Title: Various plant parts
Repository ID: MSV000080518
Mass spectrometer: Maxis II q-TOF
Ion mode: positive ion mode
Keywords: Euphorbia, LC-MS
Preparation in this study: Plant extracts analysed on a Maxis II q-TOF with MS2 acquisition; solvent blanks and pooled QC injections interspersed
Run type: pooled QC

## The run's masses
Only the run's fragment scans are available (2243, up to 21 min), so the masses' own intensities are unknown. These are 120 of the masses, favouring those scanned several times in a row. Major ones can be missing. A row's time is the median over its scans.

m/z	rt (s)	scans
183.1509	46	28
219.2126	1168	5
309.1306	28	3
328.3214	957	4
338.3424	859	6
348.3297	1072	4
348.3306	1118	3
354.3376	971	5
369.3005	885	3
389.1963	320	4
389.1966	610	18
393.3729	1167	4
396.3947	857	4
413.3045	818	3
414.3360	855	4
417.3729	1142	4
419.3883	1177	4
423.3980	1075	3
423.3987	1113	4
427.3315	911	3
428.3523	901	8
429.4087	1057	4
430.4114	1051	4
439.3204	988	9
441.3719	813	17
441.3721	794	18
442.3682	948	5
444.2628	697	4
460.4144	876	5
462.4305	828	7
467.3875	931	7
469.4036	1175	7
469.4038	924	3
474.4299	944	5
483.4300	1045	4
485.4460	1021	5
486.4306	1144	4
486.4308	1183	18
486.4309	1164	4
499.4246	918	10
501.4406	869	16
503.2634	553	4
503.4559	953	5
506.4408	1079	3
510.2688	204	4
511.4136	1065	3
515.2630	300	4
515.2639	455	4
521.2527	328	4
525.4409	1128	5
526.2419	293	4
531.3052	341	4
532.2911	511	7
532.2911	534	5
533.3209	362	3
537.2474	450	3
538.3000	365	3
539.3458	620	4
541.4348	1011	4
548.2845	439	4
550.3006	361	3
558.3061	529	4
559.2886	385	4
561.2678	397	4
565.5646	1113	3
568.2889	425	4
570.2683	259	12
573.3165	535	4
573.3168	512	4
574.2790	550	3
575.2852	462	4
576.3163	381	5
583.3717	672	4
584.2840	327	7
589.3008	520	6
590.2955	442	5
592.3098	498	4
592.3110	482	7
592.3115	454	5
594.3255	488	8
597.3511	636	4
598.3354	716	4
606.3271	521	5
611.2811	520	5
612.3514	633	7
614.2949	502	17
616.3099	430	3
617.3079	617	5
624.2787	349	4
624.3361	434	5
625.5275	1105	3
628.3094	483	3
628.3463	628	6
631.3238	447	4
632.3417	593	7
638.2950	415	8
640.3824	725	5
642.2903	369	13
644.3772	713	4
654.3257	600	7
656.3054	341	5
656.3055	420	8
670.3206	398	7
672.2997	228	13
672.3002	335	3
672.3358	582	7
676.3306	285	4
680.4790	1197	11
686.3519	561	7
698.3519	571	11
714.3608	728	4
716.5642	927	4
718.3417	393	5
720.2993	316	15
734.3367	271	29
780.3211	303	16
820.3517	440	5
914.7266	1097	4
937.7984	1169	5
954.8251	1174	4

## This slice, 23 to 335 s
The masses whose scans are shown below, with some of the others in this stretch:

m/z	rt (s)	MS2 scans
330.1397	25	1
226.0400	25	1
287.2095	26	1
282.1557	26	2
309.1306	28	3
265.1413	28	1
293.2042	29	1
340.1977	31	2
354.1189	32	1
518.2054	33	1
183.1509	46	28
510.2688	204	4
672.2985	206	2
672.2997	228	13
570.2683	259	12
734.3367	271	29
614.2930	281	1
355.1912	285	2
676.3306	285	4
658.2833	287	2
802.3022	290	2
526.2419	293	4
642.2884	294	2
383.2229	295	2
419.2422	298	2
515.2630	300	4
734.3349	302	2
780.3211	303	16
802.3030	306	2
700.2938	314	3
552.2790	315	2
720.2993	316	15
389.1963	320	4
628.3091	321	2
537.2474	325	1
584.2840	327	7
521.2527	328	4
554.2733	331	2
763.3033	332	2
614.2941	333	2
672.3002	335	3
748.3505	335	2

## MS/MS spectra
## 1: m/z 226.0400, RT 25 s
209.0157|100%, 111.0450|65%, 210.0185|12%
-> Formula candidates: C6H13ClN3O2S+ 0.26.

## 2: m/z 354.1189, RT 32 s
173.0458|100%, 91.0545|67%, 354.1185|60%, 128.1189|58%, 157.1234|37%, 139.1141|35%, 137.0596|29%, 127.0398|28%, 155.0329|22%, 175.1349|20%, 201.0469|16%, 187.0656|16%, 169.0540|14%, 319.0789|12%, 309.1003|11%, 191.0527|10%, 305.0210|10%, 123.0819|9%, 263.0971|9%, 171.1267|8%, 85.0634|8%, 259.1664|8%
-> Neutral losses: H2O + NH3 to 319.0789. Fragments with one fitting formula: 123.0819 C8H11O+. Formula candidates: C17H24NO3S2+ 0.13.

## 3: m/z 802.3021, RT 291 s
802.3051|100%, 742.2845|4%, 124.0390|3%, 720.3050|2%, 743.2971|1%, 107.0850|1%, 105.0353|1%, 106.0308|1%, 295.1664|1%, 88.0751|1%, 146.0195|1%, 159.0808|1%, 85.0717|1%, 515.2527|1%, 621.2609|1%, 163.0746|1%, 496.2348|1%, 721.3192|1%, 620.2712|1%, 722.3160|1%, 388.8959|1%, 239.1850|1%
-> Best ion formula, uncertain: C41H49NNaO14+.
Peak formulas, by exact mass:
m/z 802.3051 precursor
m/z 743.2971 C40H48NaO12+
m/z 721.3192 C40H49O12+
m/z 159.0808 C11H11O+
m/z 146.0195 C6H5NNaO2+
m/z 124.0390 C6H6NO2+
m/z 107.0850 C8H11+
m/z 88.0751 C4H10NO+

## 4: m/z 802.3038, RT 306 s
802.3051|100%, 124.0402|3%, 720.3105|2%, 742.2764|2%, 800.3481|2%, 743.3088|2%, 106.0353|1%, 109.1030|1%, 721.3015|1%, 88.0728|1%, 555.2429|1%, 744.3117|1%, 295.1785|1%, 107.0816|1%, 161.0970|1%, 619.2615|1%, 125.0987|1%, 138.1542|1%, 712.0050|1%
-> [M+Na]+ of C41H49NO14, probably Jatrophane 5, C=C1C(OC(C)=O)C(O)C(OC(=O)c2cccnc2)C(C)(C)C=CC(C)C(OC(C)=O)C2(O)CC(C)(OC(C)=O)C(OC(=O)c3ccccc3)C2C1OC(C)=O.
Peak formulas, by exact mass:
m/z 802.3051 precursor
m/z 743.3088 C40H48NaO12+
m/z 742.2764 C39H45NNaO12+
m/z 161.0970 C11H13O+
m/z 124.0402 C6H6NO2+ (piece *OC(=O)c1cccnc1)
Structure candidates for C41H49NO14 [M+Na]+, most likely first:
72% Jatrophane 5, C=C1C(OC(C)=O)C(O)C(OC(=O)c2cccnc2)C(C)(C)C=CC(C)C(OC(C)=O)C2(O)CC(C)(OC(C)=O)C(OC(=O)c3ccccc3)C2C1OC(C)=O
28% none of these

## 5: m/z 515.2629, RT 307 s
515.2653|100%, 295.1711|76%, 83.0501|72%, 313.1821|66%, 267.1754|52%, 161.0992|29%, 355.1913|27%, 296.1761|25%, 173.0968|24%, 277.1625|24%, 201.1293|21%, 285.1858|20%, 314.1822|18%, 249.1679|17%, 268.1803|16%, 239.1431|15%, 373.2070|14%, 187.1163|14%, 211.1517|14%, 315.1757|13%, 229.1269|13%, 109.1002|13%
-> Best ion formula, uncertain: C29H39O8+. Likely class: Prenol lipids.
Peak formulas, by exact mass:
m/z 515.2653 precursor
m/z 355.1913 C22H27O4+
m/z 285.1858 C19H25O2+
m/z 277.1625 C13H25O6+
m/z 267.1754 C19H23O+
m/z 249.1679 C12H25O5+
m/z 239.1431 C17H19O+
m/z 201.1293 C14H17O+
m/z 173.0968 C12H13O+
m/z 109.1002 C8H13+
m/z 83.0501 C5H7O+

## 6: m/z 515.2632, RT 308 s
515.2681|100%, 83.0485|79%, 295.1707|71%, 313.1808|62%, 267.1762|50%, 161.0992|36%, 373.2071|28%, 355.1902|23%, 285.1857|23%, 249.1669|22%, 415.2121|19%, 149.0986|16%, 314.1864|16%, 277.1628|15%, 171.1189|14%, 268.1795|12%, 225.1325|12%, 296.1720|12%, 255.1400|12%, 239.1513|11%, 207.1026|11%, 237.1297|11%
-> Best ion formula, uncertain: C29H39O8+.
Peak formulas, by exact mass:
m/z 515.2681 precursor
m/z 415.2121 C24H31O6+
m/z 355.1902 C22H27O4+
m/z 313.1808 C20H25O3+
m/z 295.1707 C20H23O2+
m/z 285.1857 C19H25O2+
m/z 277.1628 C13H25O6+
m/z 267.1762 C19H23O+
m/z 255.1400 C17H19O2+
m/z 249.1669 C12H25O5+
m/z 239.1513 C10H23O6+
m/z 237.1297 C17H17O+
m/z 225.1325 C9H21O6+
m/z 207.1026 C12H15O3+
m/z 83.0485 C5H7O+

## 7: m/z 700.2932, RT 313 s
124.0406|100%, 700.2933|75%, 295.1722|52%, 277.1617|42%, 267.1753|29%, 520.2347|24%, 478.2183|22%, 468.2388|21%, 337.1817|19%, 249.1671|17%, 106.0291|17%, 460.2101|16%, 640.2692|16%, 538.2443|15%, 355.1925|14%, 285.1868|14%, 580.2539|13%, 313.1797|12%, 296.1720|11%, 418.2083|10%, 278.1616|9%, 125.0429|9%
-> Best ion formula, uncertain: C36H46NO13+.
Peak formulas, by exact mass:
m/z 700.2933 precursor
m/z 640.2692 C34H42NO11+
m/z 580.2539 C32H38NO9+
m/z 538.2443 C30H36NO8+
m/z 520.2347 C30H34NO7+
m/z 478.2183 C28H32NO6+
m/z 460.2101 C28H30NO5+
m/z 418.2083 C19H32NO9+
m/z 313.1797 C20H25O3+
m/z 296.1720 C12H26NO7+
m/z 295.1722 C13H27O7+
m/z 285.1868 C19H25O2+
m/z 278.1616 C12H24NO6+
m/z 277.1617 C13H25O6+
m/z 267.1753 C19H23O+
m/z 249.1671 C12H25O5+
m/z 124.0406 C6H6NO2+
m/z 106.0291 C6H4NO+

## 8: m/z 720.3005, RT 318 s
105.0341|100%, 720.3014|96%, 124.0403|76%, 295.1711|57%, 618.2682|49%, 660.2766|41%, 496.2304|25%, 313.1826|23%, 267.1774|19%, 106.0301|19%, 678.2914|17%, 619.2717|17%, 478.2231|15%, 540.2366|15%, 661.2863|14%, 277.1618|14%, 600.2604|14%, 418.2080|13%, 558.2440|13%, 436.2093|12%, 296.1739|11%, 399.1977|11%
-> Ion C39H46NO12+, likely [M+H]+ of C39H45NO12; structure open.
Peak formulas, by exact mass:
m/z 720.3014 precursor
m/z 678.2914 C37H44NO11+
m/z 660.2766 C37H42NO10+
m/z 618.2682 C35H40NO9+
m/z 600.2604 C35H38NO8+
m/z 558.2440 C33H36NO7+
m/z 540.2366 C33H34NO6+
m/z 496.2304 C28H34NO7+
m/z 436.2093 C26H30NO5+
m/z 418.2080 C19H32NO9+
m/z 277.1618 C13H25O6+
m/z 267.1774 C12H27O6+
m/z 124.0403 C6H6NO2+
m/z 106.0301 C6H4NO+
m/z 105.0341 C7H5O+

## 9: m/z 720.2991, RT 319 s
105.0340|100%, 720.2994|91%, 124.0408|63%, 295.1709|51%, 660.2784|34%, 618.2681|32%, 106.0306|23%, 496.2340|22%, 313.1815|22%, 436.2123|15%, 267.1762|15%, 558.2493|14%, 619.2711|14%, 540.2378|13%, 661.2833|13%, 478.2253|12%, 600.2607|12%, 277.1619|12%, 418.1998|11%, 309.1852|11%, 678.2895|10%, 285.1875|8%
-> Ion C39H46NO12+, likely [M+H]+ of C39H45NO12; structure open.
Peak formulas, by exact mass:
m/z 720.2994 precursor
m/z 678.2895 C37H44NO11+
m/z 660.2784 C37H42NO10+
m/z 618.2681 C35H40NO9+
m/z 600.2607 C35H38NO8+
m/z 558.2493 C33H36NO7+
m/z 540.2378 C33H34NO6+
m/z 418.1998 C26H28NO4+
m/z 309.1852 C21H25O2+
m/z 295.1709 C20H23O2+
m/z 285.1875 C19H25O2+
m/z 277.1619 C13H25O6+
m/z 267.1762 C19H23O+
m/z 124.0408 C6H6NO2+
m/z 105.0340 C7H5O+

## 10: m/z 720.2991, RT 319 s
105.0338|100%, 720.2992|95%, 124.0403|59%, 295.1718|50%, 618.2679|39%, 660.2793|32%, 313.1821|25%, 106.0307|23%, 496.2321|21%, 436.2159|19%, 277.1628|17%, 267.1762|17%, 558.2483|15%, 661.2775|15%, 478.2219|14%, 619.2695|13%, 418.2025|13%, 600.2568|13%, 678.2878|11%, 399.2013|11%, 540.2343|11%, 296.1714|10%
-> Ion C39H46NO12+, likely [M+H]+ of C39H45NO12; structure open.
Peak formulas, by exact mass:
m/z 720.2992 precursor
m/z 678.2878 C37H44NO11+
m/z 660.2793 C37H42NO10+
m/z 618.2679 C35H40NO9+
m/z 600.2568 C35H38NO8+
m/z 558.2483 C33H36NO7+
m/z 540.2343 C33H34NO6+
m/z 399.2013 C20H31O8+
m/z 296.1714 C12H26NO7+
m/z 277.1628 C13H25O6+
m/z 267.1762 C19H23O+
m/z 124.0403 C6H6NO2+
m/z 105.0338 C7H5O+

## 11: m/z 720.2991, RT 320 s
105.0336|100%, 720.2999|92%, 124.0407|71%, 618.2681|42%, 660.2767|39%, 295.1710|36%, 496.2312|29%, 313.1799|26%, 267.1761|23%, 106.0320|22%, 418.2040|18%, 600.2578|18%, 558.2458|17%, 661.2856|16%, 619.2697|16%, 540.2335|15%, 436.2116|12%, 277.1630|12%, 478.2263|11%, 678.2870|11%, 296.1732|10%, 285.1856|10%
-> Ion C39H46NO12+, likely [M+H]+ of C39H45NO12; structure open.
Peak formulas, by exact mass:
m/z 720.2999 precursor
m/z 678.2870 C37H44NO11+
m/z 660.2767 C37H42NO10+
m/z 618.2681 C35H40NO9+
m/z 600.2578 C35H38NO8+
m/z 558.2458 C33H36NO7+
m/z 540.2335 C33H34NO6+
m/z 496.2312 C28H34NO7+
m/z 313.1799 C20H25O3+
m/z 285.1856 C19H25O2+
m/z 277.1630 C13H25O6+
m/z 267.1761 C19H23O+
m/z 124.0407 C6H6NO2+
m/z 105.0336 C7H5O+

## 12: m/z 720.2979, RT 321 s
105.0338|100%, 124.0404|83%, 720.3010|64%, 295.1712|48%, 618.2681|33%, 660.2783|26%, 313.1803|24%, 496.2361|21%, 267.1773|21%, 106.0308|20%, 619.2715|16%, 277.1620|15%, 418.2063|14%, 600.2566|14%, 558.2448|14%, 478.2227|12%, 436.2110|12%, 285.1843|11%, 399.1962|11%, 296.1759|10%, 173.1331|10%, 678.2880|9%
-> Ion C39H46NO12+, likely [M+H]+ of C39H45NO12; structure open.
Peak formulas, by exact mass:
m/z 720.3010 precursor
m/z 678.2880 C37H44NO11+
m/z 660.2783 C37H42NO10+
m/z 618.2681 C35H40NO9+
m/z 600.2566 C35H38NO8+
m/z 558.2448 C33H36NO7+
m/z 436.2110 C26H30NO5+
m/z 418.2063 C19H32NO9+
m/z 313.1803 C20H25O3+
m/z 285.1843 C19H25O2+
m/z 277.1620 C13H25O6+
m/z 267.1773 C12H27O6+
m/z 173.1331 C13H17+
m/z 124.0404 C6H6NO2+
m/z 105.0338 C7H5O+

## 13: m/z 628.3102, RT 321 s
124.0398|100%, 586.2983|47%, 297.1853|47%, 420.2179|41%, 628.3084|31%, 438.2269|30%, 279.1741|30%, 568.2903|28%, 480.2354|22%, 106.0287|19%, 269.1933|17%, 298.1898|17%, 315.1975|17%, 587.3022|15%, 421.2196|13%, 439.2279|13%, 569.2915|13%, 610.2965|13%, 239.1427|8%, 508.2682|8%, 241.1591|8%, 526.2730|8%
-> [M+H]+ of C34H45NO10; a weak lead is C=C1CC(OC(C)=O)C(OC(=O)c2cccnc2)C(C)(C)C=CC(C)C(=O)C2(OC(C)=O)CC(C)C(OC(=O)C(C)C)C2C1O or something close to it.
Peak formulas, by exact mass:
m/z 628.3084 precursor
m/z 610.2965 C34H44NO9+
m/z 586.2983 C32H44NO9+
m/z 568.2903 C32H42NO8+
m/z 526.2730 C30H40NO7+
m/z 508.2682 C30H38NO6+
m/z 480.2354 C28H34NO6+
m/z 438.2269 C26H32NO5+
m/z 297.1853 C20H25O2+
m/z 279.1741 C20H23O+
m/z 241.1591 C17H21O+
m/z 239.1427 C17H19O+
m/z 124.0398 C6H6NO2+
m/z 106.0287 C6H4NO+

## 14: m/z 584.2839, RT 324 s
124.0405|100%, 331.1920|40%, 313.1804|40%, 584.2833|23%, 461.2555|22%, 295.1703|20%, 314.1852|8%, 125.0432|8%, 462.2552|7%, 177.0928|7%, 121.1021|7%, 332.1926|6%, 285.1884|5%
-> [M+H]+ of C32H41NO9; a weak lead is CC(=O)OC(CC1=CC(=O)OC1)C1(C)C2CCC=C(C)C2(C)C(OC(=O)c2cccnc2)C(OC(=O)C(C)C)C1(C)O or something close to it. Likely class: Prenol lipids.
Peak formulas, by exact mass:
m/z 584.2833 precursor
m/z 461.2555 C26H37O7+
m/z 313.1804 C20H25O3+
m/z 295.1703 C20H23O2+
m/z 124.0405 C6H6NO2+
m/z 121.1021 C9H13+
Structure candidates for C32H41NO9 [M+H]+, most likely first:
22% CC(=O)OC(CC1=CC(=O)OC1)C1(C)C2CCC=C(C)C2(C)C(OC(=O)c2cccnc2)C(OC(=O)C(C)C)C1(C)O
78% none of these

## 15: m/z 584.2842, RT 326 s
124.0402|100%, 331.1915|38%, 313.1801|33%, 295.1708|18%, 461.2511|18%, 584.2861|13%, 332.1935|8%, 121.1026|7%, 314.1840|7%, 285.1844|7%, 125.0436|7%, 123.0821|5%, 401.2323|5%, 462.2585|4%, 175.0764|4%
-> [M+H]+ of C32H41NO9; a weak lead is CC(=O)OC(CC1=CC(=O)OC1)C1(C)C2CCC=C(C)C2(C)C(OC(=O)c2cccnc2)C(OC(=O)C(C)C)C1(C)O or something close to it. Likely class: Prenol lipids.
Peak formulas, by exact mass:
m/z 584.2861 precursor
m/z 462.2585 C29H36NO4+
m/z 461.2511 C26H37O7+
m/z 401.2323 C24H33O5+
m/z 331.1915 C20H27O4+
m/z 313.1801 C20H25O3+
m/z 295.1708 C20H23O2+
m/z 285.1844 C19H25O2+
m/z 175.0764 C11H11O2+
m/z 124.0402 C6H6NO2+
m/z 123.0821 C8H11O+
m/z 121.1026 C9H13+
Structure candidates for C32H41NO9 [M+H]+, most likely first:
22% CC(=O)OC(CC1=CC(=O)OC1)C1(C)C2CCC=C(C)C2(C)C(OC(=O)c2cccnc2)C(OC(=O)C(C)C)C1(C)O
78% none of these

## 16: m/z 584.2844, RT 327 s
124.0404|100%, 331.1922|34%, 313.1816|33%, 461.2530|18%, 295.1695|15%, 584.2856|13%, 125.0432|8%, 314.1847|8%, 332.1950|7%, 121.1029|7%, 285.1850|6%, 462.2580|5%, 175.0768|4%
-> [M+H]+ of C32H41NO9; a weak lead is CC(=O)OC(CC1=CC(=O)OC1)C1(C)C2CCC=C(C)C2(C)C(OC(=O)c2cccnc2)C(OC(=O)C(C)C)C1(C)O or something close to it. Likely class: Prenol lipids.
Peak formulas, by exact mass:
m/z 584.2856 precursor
m/z 461.2530 C26H37O7+
m/z 295.1695 C20H23O2+
m/z 285.1850 C19H25O2+
m/z 175.0768 C11H11O2+
m/z 124.0404 C6H6NO2+
Structure candidates for C32H41NO9 [M+H]+, most likely first:
22% CC(=O)OC(CC1=CC(=O)OC1)C1(C)C2CCC=C(C)C2(C)C(OC(=O)c2cccnc2)C(OC(=O)C(C)C)C1(C)O
78% none of these

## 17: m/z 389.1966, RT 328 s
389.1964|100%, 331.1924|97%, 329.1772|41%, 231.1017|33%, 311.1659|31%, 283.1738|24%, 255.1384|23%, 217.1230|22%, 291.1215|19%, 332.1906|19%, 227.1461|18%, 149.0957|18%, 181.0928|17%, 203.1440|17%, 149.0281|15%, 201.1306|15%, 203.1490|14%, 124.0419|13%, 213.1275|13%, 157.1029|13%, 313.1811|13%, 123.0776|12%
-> Best ion formula, uncertain: C22H29O6+.
Peak formulas, by exact mass:
m/z 389.1964 precursor
m/z 331.1924 C20H27O4+
m/z 329.1772 C20H25O4+
m/z 313.1811 C20H25O3+
m/z 311.1659 C20H23O3+
m/z 291.1215 C16H19O5+
m/z 255.1384 C17H19O2+
m/z 231.1017 C14H15O3+
m/z 217.1230 C14H17O2+
m/z 213.1275 C15H17O+
m/z 203.1440 C14H19O+
m/z 149.0957 C10H13O+

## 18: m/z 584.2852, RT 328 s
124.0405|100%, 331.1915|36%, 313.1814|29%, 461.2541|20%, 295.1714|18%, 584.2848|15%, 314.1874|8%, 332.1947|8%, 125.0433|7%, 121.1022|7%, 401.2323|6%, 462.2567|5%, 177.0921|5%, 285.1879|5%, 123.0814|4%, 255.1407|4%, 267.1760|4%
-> [M+H]+ of C32H41NO9; a weak lead is CC(=O)OC(CC1=CC(=O)OC1)C1(C)C2CCC=C(C)C2(C)C(OC(=O)c2cccnc2)C(OC(=O)C(C)C)C1(C)O or something close to it. Likely class: Prenol lipids.
Peak formulas, by exact mass:
m/z 584.2848 precursor
m/z 461.2541 C26H37O7+
m/z 401.2323 C24H33O5+
m/z 331.1915 C20H27O4+
m/z 267.1760 C19H23O+
m/z 255.1407 C10H23O7+
m/z 177.0921 C11H13O2+
m/z 124.0405 C6H6NO2+
m/z 123.0814 C8H11O+
m/z 121.1022 C9H13+
Structure candidates for C32H41NO9 [M+H]+, most likely first:
22% CC(=O)OC(CC1=CC(=O)OC1)C1(C)C2CCC=C(C)C2(C)C(OC(=O)c2cccnc2)C(OC(=O)C(C)C)C1(C)O
78% none of these

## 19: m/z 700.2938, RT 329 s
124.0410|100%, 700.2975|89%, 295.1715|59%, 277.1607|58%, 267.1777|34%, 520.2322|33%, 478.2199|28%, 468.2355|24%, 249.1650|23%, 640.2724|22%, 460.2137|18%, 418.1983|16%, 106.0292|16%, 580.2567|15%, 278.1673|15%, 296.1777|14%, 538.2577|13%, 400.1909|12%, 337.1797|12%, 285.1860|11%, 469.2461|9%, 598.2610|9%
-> Best ion formula, uncertain: C36H46NO13+.
Peak formulas, by exact mass:
m/z 700.2975 precursor
m/z 640.2724 C34H42NO11+
m/z 598.2610 C32H40NO10+
m/z 580.2567 C32H38NO9+
m/z 520.2322 C30H34NO7+
m/z 478.2199 C28H32NO6+
m/z 468.2355 C27H34NO6+
m/z 418.1983 C26H28NO4+
m/z 400.1909 C26H26NO3+
m/z 337.1797 C22H25O3+
m/z 285.1860 C19H25O2+
m/z 267.1777 C12H27O6+
m/z 249.1650 C19H21+
m/z 106.0292 C6H4NO+

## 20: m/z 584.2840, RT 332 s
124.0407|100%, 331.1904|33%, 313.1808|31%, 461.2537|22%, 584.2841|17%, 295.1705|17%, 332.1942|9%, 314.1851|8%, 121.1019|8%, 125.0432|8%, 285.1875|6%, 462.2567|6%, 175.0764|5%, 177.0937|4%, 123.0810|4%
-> [M+H]+ of C32H41NO9; a weak lead is CC(=O)OC(CC1=CC(=O)OC1)C1(C)C2CCC=C(C)C2(C)C(OC(=O)c2cccnc2)C(OC(=O)C(C)C)C1(C)O or something close to it. Likely class: Prenol lipids.
Peak formulas, by exact mass:
m/z 584.2841 precursor
m/z 461.2537 C26H37O7+
m/z 331.1904 C20H27O4+
m/z 313.1808 C20H25O3+
m/z 295.1705 C20H23O2+
m/z 285.1875 C19H25O2+
m/z 175.0764 C11H11O2+
m/z 124.0407 C6H6NO2+
m/z 123.0810 C8H11O+
m/z 121.1019 C9H13+
Structure candidates for C32H41NO9 [M+H]+, most likely first:
22% CC(=O)OC(CC1=CC(=O)OC1)C1(C)C2CCC=C(C)C2(C)C(OC(=O)c2cccnc2)C(OC(=O)C(C)C)C1(C)O
78% none of these

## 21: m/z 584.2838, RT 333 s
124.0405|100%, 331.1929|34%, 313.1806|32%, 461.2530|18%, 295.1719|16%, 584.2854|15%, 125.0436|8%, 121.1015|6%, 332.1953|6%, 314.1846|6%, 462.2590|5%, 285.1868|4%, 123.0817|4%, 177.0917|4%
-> [M+H]+ of C32H41NO9; a weak lead is CC(=O)OC(CC1=CC(=O)OC1)C1(C)C2CCC=C(C)C2(C)C(OC(=O)c2cccnc2)C(OC(=O)C(C)C)C1(C)O or something close to it. Likely class: Prenol lipids.
Peak formulas, by exact mass:
m/z 584.2854 precursor
m/z 461.2530 C26H37O7+
m/z 313.1806 C20H25O3+
m/z 285.1868 C19H25O2+
m/z 177.0917 C11H13O2+
m/z 124.0405 C6H6NO2+
m/z 123.0817 C8H11O+
m/z 121.1015 C9H13+
Structure candidates for C32H41NO9 [M+H]+, most likely first:
22% CC(=O)OC(CC1=CC(=O)OC1)C1(C)C2CCC=C(C)C2(C)C(OC(=O)c2cccnc2)C(OC(=O)C(C)C)C1(C)O
78% none of these

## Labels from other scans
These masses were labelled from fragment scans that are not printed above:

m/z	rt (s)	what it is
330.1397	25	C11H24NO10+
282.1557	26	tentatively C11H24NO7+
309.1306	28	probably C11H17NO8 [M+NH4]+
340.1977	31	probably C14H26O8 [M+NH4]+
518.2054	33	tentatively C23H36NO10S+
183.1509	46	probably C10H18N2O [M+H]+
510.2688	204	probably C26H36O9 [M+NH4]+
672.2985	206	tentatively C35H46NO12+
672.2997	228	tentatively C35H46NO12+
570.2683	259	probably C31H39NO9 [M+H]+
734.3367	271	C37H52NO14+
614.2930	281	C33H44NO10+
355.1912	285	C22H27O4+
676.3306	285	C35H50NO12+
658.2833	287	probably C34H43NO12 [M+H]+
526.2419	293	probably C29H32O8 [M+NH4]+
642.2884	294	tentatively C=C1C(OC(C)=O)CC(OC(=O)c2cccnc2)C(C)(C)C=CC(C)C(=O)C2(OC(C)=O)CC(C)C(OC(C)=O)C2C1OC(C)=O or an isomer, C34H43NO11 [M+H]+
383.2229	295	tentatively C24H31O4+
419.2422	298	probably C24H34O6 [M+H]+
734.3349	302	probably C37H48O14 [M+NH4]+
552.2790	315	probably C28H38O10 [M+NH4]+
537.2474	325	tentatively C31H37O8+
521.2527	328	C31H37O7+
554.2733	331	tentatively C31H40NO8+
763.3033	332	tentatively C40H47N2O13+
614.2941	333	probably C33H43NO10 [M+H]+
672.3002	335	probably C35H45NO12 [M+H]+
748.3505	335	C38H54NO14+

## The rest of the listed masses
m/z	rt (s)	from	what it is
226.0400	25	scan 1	unassigned
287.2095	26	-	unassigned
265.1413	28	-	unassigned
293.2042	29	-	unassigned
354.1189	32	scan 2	unassigned
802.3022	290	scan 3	tentatively C41H49NNaO14+
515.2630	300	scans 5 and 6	tentatively C29H39O8+
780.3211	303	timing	probably [M+H]+ of the molecule that gives 802.3030 (likely Jatrophane 5)
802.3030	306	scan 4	likely Jatrophane 5, C41H49NO14 [M+Na]+
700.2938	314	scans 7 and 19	tentatively C36H46NO13+
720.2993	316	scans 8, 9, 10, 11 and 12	probably C39H45NO12 [M+H]+
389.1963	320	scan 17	tentatively C22H29O6+
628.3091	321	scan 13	tentatively C=C1CC(OC(C)=O)C(OC(=O)c2cccnc2)C(C)(C)C=CC(C)C(=O)C2(OC(C)=O)CC(C)C(OC(=O)C(C)C)C2C1O or an isomer, C34H45NO10 [M+H]+
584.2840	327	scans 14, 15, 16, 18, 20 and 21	tentatively CC(=O)OC(CC1=CC(=O)OC1)C1(C)C2CCC=C(C)C2(C)C(OC(=O)c2cccnc2)C(OC(=O)C(C)C)C1(C)O or an isomer, C32H41NO9 [M+H]+

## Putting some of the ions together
- At 306 s, 2 masses probably come from one molecule, likely Jatrophane 5 (C41H49NO14): 802.3030 [M+Na]+ and 780.3211 [M+H]+.